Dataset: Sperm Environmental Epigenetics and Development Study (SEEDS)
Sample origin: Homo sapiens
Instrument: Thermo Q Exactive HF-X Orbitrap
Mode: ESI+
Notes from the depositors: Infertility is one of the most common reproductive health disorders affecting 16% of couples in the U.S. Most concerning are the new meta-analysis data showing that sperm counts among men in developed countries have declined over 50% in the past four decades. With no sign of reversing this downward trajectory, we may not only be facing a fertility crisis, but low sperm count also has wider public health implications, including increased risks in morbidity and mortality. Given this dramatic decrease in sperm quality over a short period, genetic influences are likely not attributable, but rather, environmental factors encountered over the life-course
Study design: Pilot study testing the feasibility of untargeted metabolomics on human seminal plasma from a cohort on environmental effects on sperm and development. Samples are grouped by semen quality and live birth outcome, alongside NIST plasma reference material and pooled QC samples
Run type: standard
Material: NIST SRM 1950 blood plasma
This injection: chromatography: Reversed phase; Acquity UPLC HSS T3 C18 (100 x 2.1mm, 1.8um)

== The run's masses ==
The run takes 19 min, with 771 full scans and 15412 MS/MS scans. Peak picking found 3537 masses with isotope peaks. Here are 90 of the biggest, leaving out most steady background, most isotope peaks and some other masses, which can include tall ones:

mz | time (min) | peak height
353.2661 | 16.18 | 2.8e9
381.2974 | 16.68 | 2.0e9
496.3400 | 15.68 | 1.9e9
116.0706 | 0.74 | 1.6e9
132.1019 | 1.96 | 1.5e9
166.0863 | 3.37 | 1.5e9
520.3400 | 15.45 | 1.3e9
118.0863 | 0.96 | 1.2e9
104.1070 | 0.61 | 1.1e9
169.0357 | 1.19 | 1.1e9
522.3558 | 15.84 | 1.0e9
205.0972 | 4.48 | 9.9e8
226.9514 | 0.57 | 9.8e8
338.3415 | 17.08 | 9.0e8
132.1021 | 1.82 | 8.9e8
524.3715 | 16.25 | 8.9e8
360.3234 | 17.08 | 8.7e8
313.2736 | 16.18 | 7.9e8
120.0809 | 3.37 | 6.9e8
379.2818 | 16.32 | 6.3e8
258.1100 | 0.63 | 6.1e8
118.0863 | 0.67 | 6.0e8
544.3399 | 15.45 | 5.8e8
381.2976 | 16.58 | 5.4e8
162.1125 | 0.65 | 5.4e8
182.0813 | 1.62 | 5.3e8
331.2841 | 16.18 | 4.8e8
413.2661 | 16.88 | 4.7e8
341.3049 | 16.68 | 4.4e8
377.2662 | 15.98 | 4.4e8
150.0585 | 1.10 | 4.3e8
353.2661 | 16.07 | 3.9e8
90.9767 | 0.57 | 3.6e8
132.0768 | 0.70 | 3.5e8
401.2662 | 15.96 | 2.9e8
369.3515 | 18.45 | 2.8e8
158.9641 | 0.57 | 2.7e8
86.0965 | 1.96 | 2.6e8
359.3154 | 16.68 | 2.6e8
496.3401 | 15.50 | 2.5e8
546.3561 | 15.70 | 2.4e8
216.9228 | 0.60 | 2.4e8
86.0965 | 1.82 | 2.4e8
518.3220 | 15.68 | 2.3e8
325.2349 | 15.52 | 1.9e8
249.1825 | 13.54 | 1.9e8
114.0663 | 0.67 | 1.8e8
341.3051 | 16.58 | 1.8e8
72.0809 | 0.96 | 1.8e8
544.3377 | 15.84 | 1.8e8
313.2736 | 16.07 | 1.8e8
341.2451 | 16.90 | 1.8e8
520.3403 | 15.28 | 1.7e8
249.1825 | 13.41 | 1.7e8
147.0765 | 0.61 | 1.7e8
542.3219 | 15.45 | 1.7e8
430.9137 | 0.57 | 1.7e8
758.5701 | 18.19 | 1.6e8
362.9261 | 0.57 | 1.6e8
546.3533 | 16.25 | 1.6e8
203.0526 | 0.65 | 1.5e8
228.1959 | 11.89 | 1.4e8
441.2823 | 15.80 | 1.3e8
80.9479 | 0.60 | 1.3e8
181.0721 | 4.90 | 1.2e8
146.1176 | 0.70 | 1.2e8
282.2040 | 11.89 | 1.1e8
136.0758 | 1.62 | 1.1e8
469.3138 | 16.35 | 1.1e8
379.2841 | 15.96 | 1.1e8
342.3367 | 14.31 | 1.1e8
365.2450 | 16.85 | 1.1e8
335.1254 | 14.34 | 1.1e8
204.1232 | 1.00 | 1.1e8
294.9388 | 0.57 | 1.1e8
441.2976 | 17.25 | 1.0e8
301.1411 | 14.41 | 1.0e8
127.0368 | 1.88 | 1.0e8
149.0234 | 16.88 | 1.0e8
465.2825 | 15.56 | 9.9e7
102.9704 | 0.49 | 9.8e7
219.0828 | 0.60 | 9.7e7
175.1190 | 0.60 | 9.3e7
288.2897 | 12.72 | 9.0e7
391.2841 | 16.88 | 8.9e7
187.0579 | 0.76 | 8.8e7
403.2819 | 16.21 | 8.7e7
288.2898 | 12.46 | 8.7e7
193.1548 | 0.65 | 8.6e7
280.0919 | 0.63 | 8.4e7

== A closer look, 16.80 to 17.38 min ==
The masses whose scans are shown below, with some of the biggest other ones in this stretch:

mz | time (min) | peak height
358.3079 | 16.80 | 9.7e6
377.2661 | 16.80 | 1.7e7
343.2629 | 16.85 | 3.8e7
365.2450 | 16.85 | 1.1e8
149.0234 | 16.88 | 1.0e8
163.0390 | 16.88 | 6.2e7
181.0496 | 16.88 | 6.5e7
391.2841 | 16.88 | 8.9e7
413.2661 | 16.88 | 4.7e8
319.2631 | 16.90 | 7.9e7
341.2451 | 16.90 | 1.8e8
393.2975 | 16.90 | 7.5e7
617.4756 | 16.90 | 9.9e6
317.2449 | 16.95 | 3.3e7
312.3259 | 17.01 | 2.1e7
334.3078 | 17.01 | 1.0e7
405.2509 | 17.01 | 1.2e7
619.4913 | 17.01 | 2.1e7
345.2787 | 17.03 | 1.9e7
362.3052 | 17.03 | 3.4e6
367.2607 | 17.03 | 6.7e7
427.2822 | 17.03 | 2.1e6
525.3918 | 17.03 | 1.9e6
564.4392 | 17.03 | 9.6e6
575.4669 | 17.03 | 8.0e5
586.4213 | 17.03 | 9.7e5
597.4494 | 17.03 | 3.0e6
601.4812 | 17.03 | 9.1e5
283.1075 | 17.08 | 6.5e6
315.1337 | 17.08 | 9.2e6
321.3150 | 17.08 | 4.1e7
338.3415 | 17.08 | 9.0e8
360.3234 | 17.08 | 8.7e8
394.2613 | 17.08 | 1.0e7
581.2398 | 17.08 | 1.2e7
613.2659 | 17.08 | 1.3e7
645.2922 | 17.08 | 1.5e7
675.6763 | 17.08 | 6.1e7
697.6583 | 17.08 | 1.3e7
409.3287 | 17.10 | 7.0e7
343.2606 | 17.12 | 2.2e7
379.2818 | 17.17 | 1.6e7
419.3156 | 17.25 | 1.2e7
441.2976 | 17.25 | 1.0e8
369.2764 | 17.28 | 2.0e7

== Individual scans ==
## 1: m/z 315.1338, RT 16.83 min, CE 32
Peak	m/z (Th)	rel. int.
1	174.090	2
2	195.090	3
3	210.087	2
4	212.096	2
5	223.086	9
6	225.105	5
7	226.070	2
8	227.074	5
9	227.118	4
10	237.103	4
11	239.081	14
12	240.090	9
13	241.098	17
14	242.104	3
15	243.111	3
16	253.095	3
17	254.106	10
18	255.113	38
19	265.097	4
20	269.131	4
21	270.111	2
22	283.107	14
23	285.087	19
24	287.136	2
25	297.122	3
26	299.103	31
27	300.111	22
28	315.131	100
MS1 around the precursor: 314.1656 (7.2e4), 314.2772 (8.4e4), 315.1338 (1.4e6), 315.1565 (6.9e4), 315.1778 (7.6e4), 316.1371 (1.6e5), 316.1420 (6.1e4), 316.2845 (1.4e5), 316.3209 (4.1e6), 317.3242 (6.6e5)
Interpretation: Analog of 8,9-dimethoxy-2,4-dimethyl-5-oxo-6-hydropyridino[3,4-c]quinolinecarboxylic aci d (COc1cc2[nH]c(=O)c3c(C)nc(C)c(C(=O)O)c3c2cc1OC); mass difference -13.9793, +H2 -O. Formula C17H18N2O4, [M+H]+. Treat the relationship as a lead only.
Fragment ions:
223.086: C14H11N2O+ (loss of C3H8O3)
227.118: C14H15N2O+ (loss of C3H4O3)
237.103: C15H13N2O+ (loss of C2H6O3)
239.081: C14H11N2O2+ (loss of C3H8O2)
240.090: C14H12N2O2+•
241.098: C14H13N2O2+ (loss of C3H6O2)
254.106: C15H14N2O2+•
255.113: C15H15N2O2+ (loss of C2H4O2)
283.107: C16H15N2O3+ (loss of CH4O)
285.087: C15H13N2O4+ (loss of C2H6)
299.103: C16H15N2O4+ (loss of CH4)
300.111: C16H16N2O4+•
315.131: C17H19N2O4+ (precursor)

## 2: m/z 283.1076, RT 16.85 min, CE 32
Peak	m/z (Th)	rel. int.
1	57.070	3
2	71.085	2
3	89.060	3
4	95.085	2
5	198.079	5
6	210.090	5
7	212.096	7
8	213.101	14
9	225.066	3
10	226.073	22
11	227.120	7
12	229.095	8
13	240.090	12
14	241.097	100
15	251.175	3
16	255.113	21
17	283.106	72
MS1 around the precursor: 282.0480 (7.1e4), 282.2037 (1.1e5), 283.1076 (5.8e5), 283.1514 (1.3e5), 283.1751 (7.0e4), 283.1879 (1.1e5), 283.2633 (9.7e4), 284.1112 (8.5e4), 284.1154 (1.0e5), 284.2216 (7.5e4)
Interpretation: Appears at about the same time as scan 1, whose fragments include this mass, so it may be a piece broken off in the ion source. Going by this scan only: Losses from the precursor: C2H2O to 241.097. The spectrum may be mixed.

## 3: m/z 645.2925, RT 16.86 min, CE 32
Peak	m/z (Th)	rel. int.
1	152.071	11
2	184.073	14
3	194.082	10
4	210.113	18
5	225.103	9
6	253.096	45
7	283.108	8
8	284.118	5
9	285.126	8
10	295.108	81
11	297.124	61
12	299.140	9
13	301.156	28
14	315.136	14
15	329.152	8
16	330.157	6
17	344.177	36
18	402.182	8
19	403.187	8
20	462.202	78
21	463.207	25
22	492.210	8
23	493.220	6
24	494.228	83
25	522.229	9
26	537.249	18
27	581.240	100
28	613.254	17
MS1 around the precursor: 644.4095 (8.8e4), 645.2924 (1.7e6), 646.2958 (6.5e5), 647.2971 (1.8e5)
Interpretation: C35H41N4O8+; most likely C35H40N4O8 as [M+H]+. No structure assigned. Confidence 0.73.
Chance of each structure for C35H40N4O8 [M+H]+:
C=CC1=C(C)C(=C(OC)c2[nH]c(C(OC)c3[nH]c(C=C4NC(=O)C(C)=C4C=C)c(C)c3CCC(=O)O)c(CCC(=O)O)c2C)NC1=O: 18%
something else: 82%
Fragment ions:
152.071: C8H10NO2+
194.082: C10H12NO3+
210.113: C11H16NO3+
225.103: C14H13N2O+
283.108: C16H15N2O3+
284.118: C19H14N3+
295.108: C17H15N2O3+
297.124: C17H17N2O3+
299.140: C17H19N2O3+
315.136: C20H17N3O+•
344.177: C24H24O2+•
402.182: C24H24N3O3+
403.187: C21H27N2O6+
462.202: C26H28N3O5+
494.228: C27H32N3O6+
522.229: C33H32NO5+
581.240: C33H33N4O6+

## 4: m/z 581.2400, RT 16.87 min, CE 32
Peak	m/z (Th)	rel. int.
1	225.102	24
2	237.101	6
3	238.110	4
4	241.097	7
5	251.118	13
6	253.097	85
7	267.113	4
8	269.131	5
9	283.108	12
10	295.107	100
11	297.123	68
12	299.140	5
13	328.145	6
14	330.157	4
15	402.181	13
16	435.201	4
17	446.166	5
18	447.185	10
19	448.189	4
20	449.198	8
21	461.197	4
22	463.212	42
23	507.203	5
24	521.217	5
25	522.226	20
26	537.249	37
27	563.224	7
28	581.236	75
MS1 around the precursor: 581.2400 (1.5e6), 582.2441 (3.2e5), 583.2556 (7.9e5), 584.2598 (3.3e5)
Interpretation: Elutes with scan 3, which has this ion among its fragments, so it may be a piece formed before the scan. From this scan alone: Losses from the precursor: CO2 to 537.249. Formula candidates: C33H33N4O6+ 0.12.

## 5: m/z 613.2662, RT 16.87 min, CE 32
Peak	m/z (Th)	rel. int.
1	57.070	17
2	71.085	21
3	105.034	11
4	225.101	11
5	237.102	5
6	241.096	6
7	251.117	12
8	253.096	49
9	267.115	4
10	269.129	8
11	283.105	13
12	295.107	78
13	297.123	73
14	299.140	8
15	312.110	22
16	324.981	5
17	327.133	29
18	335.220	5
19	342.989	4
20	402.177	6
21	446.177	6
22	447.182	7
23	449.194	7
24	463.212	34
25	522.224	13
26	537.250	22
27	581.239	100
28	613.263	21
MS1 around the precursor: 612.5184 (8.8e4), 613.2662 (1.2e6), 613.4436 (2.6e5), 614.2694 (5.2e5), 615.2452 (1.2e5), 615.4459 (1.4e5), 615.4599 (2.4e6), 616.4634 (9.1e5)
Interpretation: C34H37N4O7+; most likely C34H36N4O7 as [M+H]+. No structure assigned. Confidence 0.91. Class: Tetrapyrroles and derivatives.
Fragment ions:
57.070: C4H9+
71.085: C5H11+
105.034: C7H5O+
237.102: C15H13N2O+
251.117: C16H15N2O+
253.096: C12H15NO5+•
269.129: C16H17N2O2+
283.105: C11H15N4O5+
295.107: C17H15N2O3+
297.123: C17H17N2O3+
299.140: C17H19N2O3+
312.110: C17H16N2O4+•
446.177: C30H24NO3+
522.224: C28H32N3O7+ (loss of C6H5N)
537.250: C32H33N4O4+ (loss of C2H4O3)
581.239: C33H33N4O6+ (loss of CH4O)
613.263: C34H37N4O7+ (precursor)

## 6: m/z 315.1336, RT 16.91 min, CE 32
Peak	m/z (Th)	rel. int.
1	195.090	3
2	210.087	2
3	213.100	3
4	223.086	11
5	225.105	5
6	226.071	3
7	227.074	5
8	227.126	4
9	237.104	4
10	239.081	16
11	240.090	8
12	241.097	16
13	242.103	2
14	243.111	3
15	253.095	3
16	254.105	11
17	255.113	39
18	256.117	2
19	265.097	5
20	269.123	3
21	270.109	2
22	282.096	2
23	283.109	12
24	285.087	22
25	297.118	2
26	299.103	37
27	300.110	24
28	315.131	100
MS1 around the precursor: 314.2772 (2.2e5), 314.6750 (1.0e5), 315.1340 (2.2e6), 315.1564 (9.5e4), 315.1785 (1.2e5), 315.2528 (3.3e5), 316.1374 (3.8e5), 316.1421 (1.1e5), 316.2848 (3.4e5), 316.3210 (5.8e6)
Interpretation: Level 3: related to the [M+H]+ ion of 8,9-dimethoxy-2,4-dimethyl-5-oxo-6-hydropyridino[3,4-c]quinolinecarboxylic aci d, COc1cc2[nH]c(=O)c3c(C)nc(C)c(C(=O)O)c3c2cc1OC, with +H2 -O (-13.9793 Da). Likely C17H18N2O4, observed as [M+H]+. The scaffold is a hypothesis.
Fragment ions:
223.086: C14H11N2O+ (loss of C3H8O3)
239.081: C14H11N2O2+ (loss of C3H8O2)
240.090: C14H12N2O2+•
241.097: C14H13N2O2+ (loss of C3H6O2)
254.105: C15H14N2O2+•
255.113: C15H15N2O2+ (loss of C2H4O2)
283.109: C16H15N2O3+ (loss of CH4O)
285.087: C15H13N2O4+ (loss of C2H6)
299.103: C16H15N2O4+ (loss of CH4)
300.110: C16H16N2O4+•
315.131: C17H19N2O4+ (precursor)

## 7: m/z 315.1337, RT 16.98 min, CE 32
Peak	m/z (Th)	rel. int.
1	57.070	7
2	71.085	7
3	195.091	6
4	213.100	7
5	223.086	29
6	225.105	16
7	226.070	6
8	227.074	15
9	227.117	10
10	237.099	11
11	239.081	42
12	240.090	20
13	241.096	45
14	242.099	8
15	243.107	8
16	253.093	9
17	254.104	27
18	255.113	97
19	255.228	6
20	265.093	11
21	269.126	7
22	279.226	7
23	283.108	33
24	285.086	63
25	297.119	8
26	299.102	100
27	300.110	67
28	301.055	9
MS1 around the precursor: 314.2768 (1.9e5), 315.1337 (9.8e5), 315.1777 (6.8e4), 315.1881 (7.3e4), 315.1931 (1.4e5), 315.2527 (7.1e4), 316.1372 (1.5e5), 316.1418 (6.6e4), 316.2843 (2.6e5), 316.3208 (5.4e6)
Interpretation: Losses from the precursor: CH4O to 283.108, C2H4O2 to 255.113. Low-mass fragments fit 71.085 C5H11+, 57.070 C4H9+.

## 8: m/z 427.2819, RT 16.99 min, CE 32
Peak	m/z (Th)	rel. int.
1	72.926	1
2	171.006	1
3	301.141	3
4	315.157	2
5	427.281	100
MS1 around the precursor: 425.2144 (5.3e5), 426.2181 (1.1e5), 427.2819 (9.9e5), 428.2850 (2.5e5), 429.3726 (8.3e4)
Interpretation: Best ion formula, uncertain: C25H40NaO4+. Confidence 0.81. Class: Benzene and substituted derivatives.
Chance of each structure for C25H40O4 [M+Na]+:
CC(C)CCCCCCOC(=O)c1ccccc1C(=O)OCCCCCC(C)C: 8%
CCCCCCCC(C)OC(=O)c1ccccc1C(=O)OC(C)CCCCCC (in silico): 6%
2-O-(7-methyloctyl) 1-O-octyl benzene-1,2-dicarboxylate, CCCCCCCCOC(=O)c1ccccc1C(=O)OCCCCCCC(C)C: 6%
2-O-(6-methylheptyl) 1-O-nonyl benzene-1,2-dicarboxylate, CCCCCCCCCOC(=O)c1ccccc1C(=O)OCCCCCC(C)C: 5%
CCCCCCCCCOC(=O)c1ccccc1C(=O)OC(C)CCCC(C)C: 4%
something else: 71%
Fragment ions:
301.141: C16H22NaO4+
315.157: C17H24NaO4+
427.281: C25H40NaO4+ (precursor)

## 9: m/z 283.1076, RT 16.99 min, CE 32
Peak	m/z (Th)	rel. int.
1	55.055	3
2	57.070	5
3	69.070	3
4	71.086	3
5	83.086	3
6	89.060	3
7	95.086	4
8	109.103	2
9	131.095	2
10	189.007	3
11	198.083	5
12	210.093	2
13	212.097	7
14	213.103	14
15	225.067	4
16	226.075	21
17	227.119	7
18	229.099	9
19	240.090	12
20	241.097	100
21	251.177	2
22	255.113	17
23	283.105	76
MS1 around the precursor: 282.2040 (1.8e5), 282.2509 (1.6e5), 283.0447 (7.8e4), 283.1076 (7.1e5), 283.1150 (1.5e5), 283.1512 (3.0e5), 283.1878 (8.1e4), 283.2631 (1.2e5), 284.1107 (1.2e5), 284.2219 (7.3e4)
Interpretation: Appears at about the same time as scan 1, whose fragments include this mass, so it may be a piece broken off in the ion source. From this scan alone: Losses from the precursor: C2H2O to 241.097. Formula candidates: C16H15N2O3+ 0.92. The first would be C16H14N2O3 as [M+H]+. Under C16H15N2O3+: peaks explained: 255.113 C15H15N2O2+, 241.097 C14H13N2O2+, 213.103 C13H13N2O+, 57.070 C4H9+. The spectrum may be mixed.

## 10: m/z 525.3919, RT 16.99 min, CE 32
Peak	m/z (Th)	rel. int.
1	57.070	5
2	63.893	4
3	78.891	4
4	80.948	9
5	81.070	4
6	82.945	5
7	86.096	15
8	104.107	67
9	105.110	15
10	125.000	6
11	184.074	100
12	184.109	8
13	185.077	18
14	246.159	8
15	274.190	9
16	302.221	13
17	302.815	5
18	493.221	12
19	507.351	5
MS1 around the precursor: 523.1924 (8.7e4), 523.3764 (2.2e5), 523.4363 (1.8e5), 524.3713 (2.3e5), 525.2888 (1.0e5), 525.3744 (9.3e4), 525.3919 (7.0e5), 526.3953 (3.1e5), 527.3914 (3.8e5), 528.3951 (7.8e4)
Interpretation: Low-mass fragments fit 104.107 C5H14NO+, 86.096 C5H12N+. Possible markers: 104.107 (choline).

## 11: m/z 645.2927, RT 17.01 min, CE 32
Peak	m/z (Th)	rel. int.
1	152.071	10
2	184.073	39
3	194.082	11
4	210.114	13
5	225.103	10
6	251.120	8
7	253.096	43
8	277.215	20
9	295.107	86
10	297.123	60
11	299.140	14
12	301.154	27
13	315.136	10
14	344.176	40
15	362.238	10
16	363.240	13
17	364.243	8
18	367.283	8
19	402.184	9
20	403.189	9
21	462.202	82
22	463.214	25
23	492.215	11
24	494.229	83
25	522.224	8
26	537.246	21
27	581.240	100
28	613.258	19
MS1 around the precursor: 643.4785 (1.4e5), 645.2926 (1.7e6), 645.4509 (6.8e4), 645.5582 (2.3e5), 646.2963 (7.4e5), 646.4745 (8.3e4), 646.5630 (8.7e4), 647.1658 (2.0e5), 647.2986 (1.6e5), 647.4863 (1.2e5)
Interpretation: Low-mass fragments fit 152.071 C8H10NO2+. Formula candidates: C35H41N4O8+ 0.12.

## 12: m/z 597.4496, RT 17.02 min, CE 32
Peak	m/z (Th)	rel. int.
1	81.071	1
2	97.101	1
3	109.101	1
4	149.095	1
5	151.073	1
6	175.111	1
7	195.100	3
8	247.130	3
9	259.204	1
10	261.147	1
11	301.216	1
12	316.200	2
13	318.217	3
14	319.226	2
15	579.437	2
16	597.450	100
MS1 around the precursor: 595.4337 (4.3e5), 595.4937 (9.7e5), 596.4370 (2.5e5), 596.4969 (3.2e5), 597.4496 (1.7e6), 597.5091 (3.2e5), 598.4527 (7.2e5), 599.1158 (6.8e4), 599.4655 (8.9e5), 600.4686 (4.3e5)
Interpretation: Best ion formula, uncertain: C36H62NaO5+. This ion alone may not settle the call. Confidence 0.82.
Fragment ions:
81.071: C6H9+
97.101: C7H13+
109.101: C8H13+
149.095: C8H14NaO+
151.073: C7H12NaO2+
195.100: C9H16NaO3+
259.204: C16H28NaO+
261.147: C14H22NaO3+
301.216: C20H29O2+
316.200: C18H29NaO3+•
319.226: C18H32NaO3+
597.450: C36H62NaO5+ (precursor)

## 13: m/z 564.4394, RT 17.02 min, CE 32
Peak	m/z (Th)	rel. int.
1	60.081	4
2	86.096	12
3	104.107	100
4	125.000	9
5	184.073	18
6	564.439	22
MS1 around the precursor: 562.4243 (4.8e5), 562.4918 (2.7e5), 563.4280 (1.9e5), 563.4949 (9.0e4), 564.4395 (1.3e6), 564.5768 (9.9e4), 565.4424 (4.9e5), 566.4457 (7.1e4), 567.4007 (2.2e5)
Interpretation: C30H63NO6P+; most likely C30H62NO6P as [M+H]+. No structure assigned. Confidence 0.94. Class: Glycerophospholipids.
Fragment ions:
60.081: C3H10N+
86.096: C5H12N+
104.107: C5H14NO+
125.000: C2H6O4P+
184.073: C5H15NO4P+
564.439: C30H63NO6P+ (precursor)

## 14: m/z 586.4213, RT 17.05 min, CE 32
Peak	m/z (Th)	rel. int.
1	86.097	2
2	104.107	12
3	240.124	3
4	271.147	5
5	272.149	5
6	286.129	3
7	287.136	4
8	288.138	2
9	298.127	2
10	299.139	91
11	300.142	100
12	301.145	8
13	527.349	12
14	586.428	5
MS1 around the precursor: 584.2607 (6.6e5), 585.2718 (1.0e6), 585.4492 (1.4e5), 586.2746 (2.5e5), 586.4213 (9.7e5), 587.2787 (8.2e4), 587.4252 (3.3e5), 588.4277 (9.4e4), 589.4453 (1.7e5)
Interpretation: Comes out with scan 13, and together they fit one molecule, C30H62NO6P, as [M+H]+ there and [M+Na]+ here. So this ion is probably C30H62NNaO6P+.
Fragment ions:
104.107: C5H14NO+
299.139: C13H25NaO4P+
527.349: C27H53NaO6P+ (loss of C3H9N)
586.428: C30H62NNaO6P+ (precursor)

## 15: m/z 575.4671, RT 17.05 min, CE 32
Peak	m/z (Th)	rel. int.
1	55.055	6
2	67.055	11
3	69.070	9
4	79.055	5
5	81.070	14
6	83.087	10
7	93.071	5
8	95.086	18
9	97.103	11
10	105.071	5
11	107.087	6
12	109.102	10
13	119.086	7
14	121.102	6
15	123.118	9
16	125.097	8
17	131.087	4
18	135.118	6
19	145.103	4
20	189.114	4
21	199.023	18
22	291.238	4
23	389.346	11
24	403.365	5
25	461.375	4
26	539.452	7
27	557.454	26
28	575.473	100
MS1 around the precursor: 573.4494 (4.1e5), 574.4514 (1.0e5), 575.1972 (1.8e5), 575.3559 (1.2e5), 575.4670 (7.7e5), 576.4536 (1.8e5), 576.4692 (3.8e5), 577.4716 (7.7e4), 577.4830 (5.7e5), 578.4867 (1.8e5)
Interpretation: Low-mass fragments fit 119.086 C9H11+, 95.086 C7H11+, 81.070 C6H9+, 79.055 C6H7+, 69.070 C5H9+, 67.055 C5H7+, 55.055 C4H7+.

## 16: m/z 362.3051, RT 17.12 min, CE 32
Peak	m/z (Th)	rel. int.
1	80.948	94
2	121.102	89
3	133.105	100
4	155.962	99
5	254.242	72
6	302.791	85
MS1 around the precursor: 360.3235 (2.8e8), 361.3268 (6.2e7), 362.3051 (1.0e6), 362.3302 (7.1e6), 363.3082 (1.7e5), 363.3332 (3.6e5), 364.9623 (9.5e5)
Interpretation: Ion formula C23H40NO2+; adduct and structure open. This ion alone may not settle the call. The spectrum may be mixed.

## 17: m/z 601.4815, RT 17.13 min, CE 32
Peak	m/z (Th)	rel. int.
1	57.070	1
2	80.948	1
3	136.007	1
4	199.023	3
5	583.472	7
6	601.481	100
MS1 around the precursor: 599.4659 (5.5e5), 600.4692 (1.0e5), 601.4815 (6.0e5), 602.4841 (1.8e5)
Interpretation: Losses from the precursor: H2O to 583.472. Low-mass fragments fit 57.070 C4H9+.

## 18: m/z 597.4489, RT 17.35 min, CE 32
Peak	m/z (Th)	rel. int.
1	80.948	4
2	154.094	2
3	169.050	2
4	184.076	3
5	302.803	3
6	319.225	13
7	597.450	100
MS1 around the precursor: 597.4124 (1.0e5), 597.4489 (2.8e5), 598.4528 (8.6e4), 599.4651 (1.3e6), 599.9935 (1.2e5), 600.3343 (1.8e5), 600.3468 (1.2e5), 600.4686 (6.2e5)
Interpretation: Best ion formula, uncertain: C36H62NaO5+. This ion alone may not settle the call. Confidence 0.54.
Fragment ions:
169.050: C8H9O4+
319.225: C18H32NaO3+
597.450: C36H62NaO5+ (precursor)

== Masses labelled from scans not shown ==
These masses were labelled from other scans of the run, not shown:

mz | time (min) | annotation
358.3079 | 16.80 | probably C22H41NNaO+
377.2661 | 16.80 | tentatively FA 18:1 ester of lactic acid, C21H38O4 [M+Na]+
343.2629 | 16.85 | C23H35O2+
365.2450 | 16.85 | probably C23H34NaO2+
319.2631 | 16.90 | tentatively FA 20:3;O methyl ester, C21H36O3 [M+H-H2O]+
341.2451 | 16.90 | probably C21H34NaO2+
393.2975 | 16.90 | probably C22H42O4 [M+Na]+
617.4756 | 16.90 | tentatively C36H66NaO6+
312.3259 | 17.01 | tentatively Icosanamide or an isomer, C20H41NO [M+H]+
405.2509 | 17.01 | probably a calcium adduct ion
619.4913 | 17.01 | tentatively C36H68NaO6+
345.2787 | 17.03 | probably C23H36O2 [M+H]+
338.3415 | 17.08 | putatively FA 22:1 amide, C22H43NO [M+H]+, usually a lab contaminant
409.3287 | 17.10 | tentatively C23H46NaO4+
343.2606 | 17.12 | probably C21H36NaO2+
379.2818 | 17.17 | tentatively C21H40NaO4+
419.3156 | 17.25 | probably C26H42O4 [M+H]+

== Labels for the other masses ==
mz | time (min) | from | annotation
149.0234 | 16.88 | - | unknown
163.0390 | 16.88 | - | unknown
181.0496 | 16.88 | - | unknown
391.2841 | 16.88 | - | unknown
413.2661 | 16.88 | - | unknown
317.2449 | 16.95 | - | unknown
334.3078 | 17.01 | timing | probably [M+Na]+ of the molecule that gives 312.3259 (tentatively Icosanamide or an isomer)
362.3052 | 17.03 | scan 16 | probably C23H40NO2+ (the spectrum may be mixed)
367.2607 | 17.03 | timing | probably [M+Na]+ of the molecule that gives 345.2787 (C23H36O2)
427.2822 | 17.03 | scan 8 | tentatively C25H40NaO4+
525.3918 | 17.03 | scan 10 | unknown
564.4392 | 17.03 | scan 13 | probably C30H62NO6P [M+H]+
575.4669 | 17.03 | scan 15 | unknown
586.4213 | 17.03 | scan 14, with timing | probably [M+Na]+ of the molecule that gives 564.4392 (C30H62NO6P)
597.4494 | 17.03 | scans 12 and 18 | tentatively C36H62NaO5+
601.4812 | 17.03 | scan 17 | unknown
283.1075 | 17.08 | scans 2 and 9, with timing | probably an in-source fragment of the molecule that gives 315.1337 (C17H18N2O4)
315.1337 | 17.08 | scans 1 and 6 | probably C17H18N2O4 [M+H]+
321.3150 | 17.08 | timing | probably [M+H-NH3]+ of the molecule that gives 338.3415 (putatively FA 22:1 amide), usually a lab contaminant
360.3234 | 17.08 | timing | probably [M+Na]+ of the molecule that gives 338.3415 (putatively FA 22:1 amide), usually a lab contaminant
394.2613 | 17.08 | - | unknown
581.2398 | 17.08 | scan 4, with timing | probably an in-source fragment of the molecule that gives 645.2922 (C35H40N4O8)
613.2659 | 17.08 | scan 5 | probably C34H36N4O7 [M+H]+
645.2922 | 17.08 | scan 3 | probably C35H40N4O8 [M+H]+
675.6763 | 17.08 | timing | probably [2M+H]+ of the molecule that gives 338.3415 (putatively FA 22:1 amide), usually a lab contaminant
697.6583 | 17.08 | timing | probably [2M+Na]+ of the molecule that gives 338.3415 (putatively FA 22:1 amide), usually a lab contaminant
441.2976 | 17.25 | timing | probably [M+Na]+ of the molecule that gives 419.3156 (C26H42O4)
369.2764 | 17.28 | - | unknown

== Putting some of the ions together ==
- At 17.01 min, 2 masses probably come from one molecule, tentatively Icosanamide or an isomer (C20H41NO): 312.3259 [M+H]+ and 334.3078 [M+Na]+.
- At 17.03 min, 2 masses probably come from one molecule, C30H62NO6P: 564.4392 [M+H]+ and 586.4213 [M+Na]+.
- At 17.03 min, 2 masses probably come from one molecule, C23H36O2: 345.2787 [M+H]+ and 367.2607 [M+Na]+.
- At 17.08 min, 5 masses probably come from one molecule, putatively FA 22:1 amide (C22H43NO), usually a lab contaminant: 338.3415 [M+H]+, 360.3234 [M+Na]+, 675.6763 [2M+H]+, 697.6583 [2M+Na]+ and 321.3150 [M+H-NH3]+.
- At 17.08 min, 2 masses probably come from one molecule, C35H40N4O8: 645.2922 [M+H]+ and 581.2398 fragment.
- At 17.08 min, 2 masses probably come from one molecule, C17H18N2O4: 315.1337 [M+H]+ and 283.1075 fragment.
- At 17.25 min, 2 masses probably come from one molecule, C26H42O4: 419.3156 [M+H]+ and 441.2976 [M+Na]+.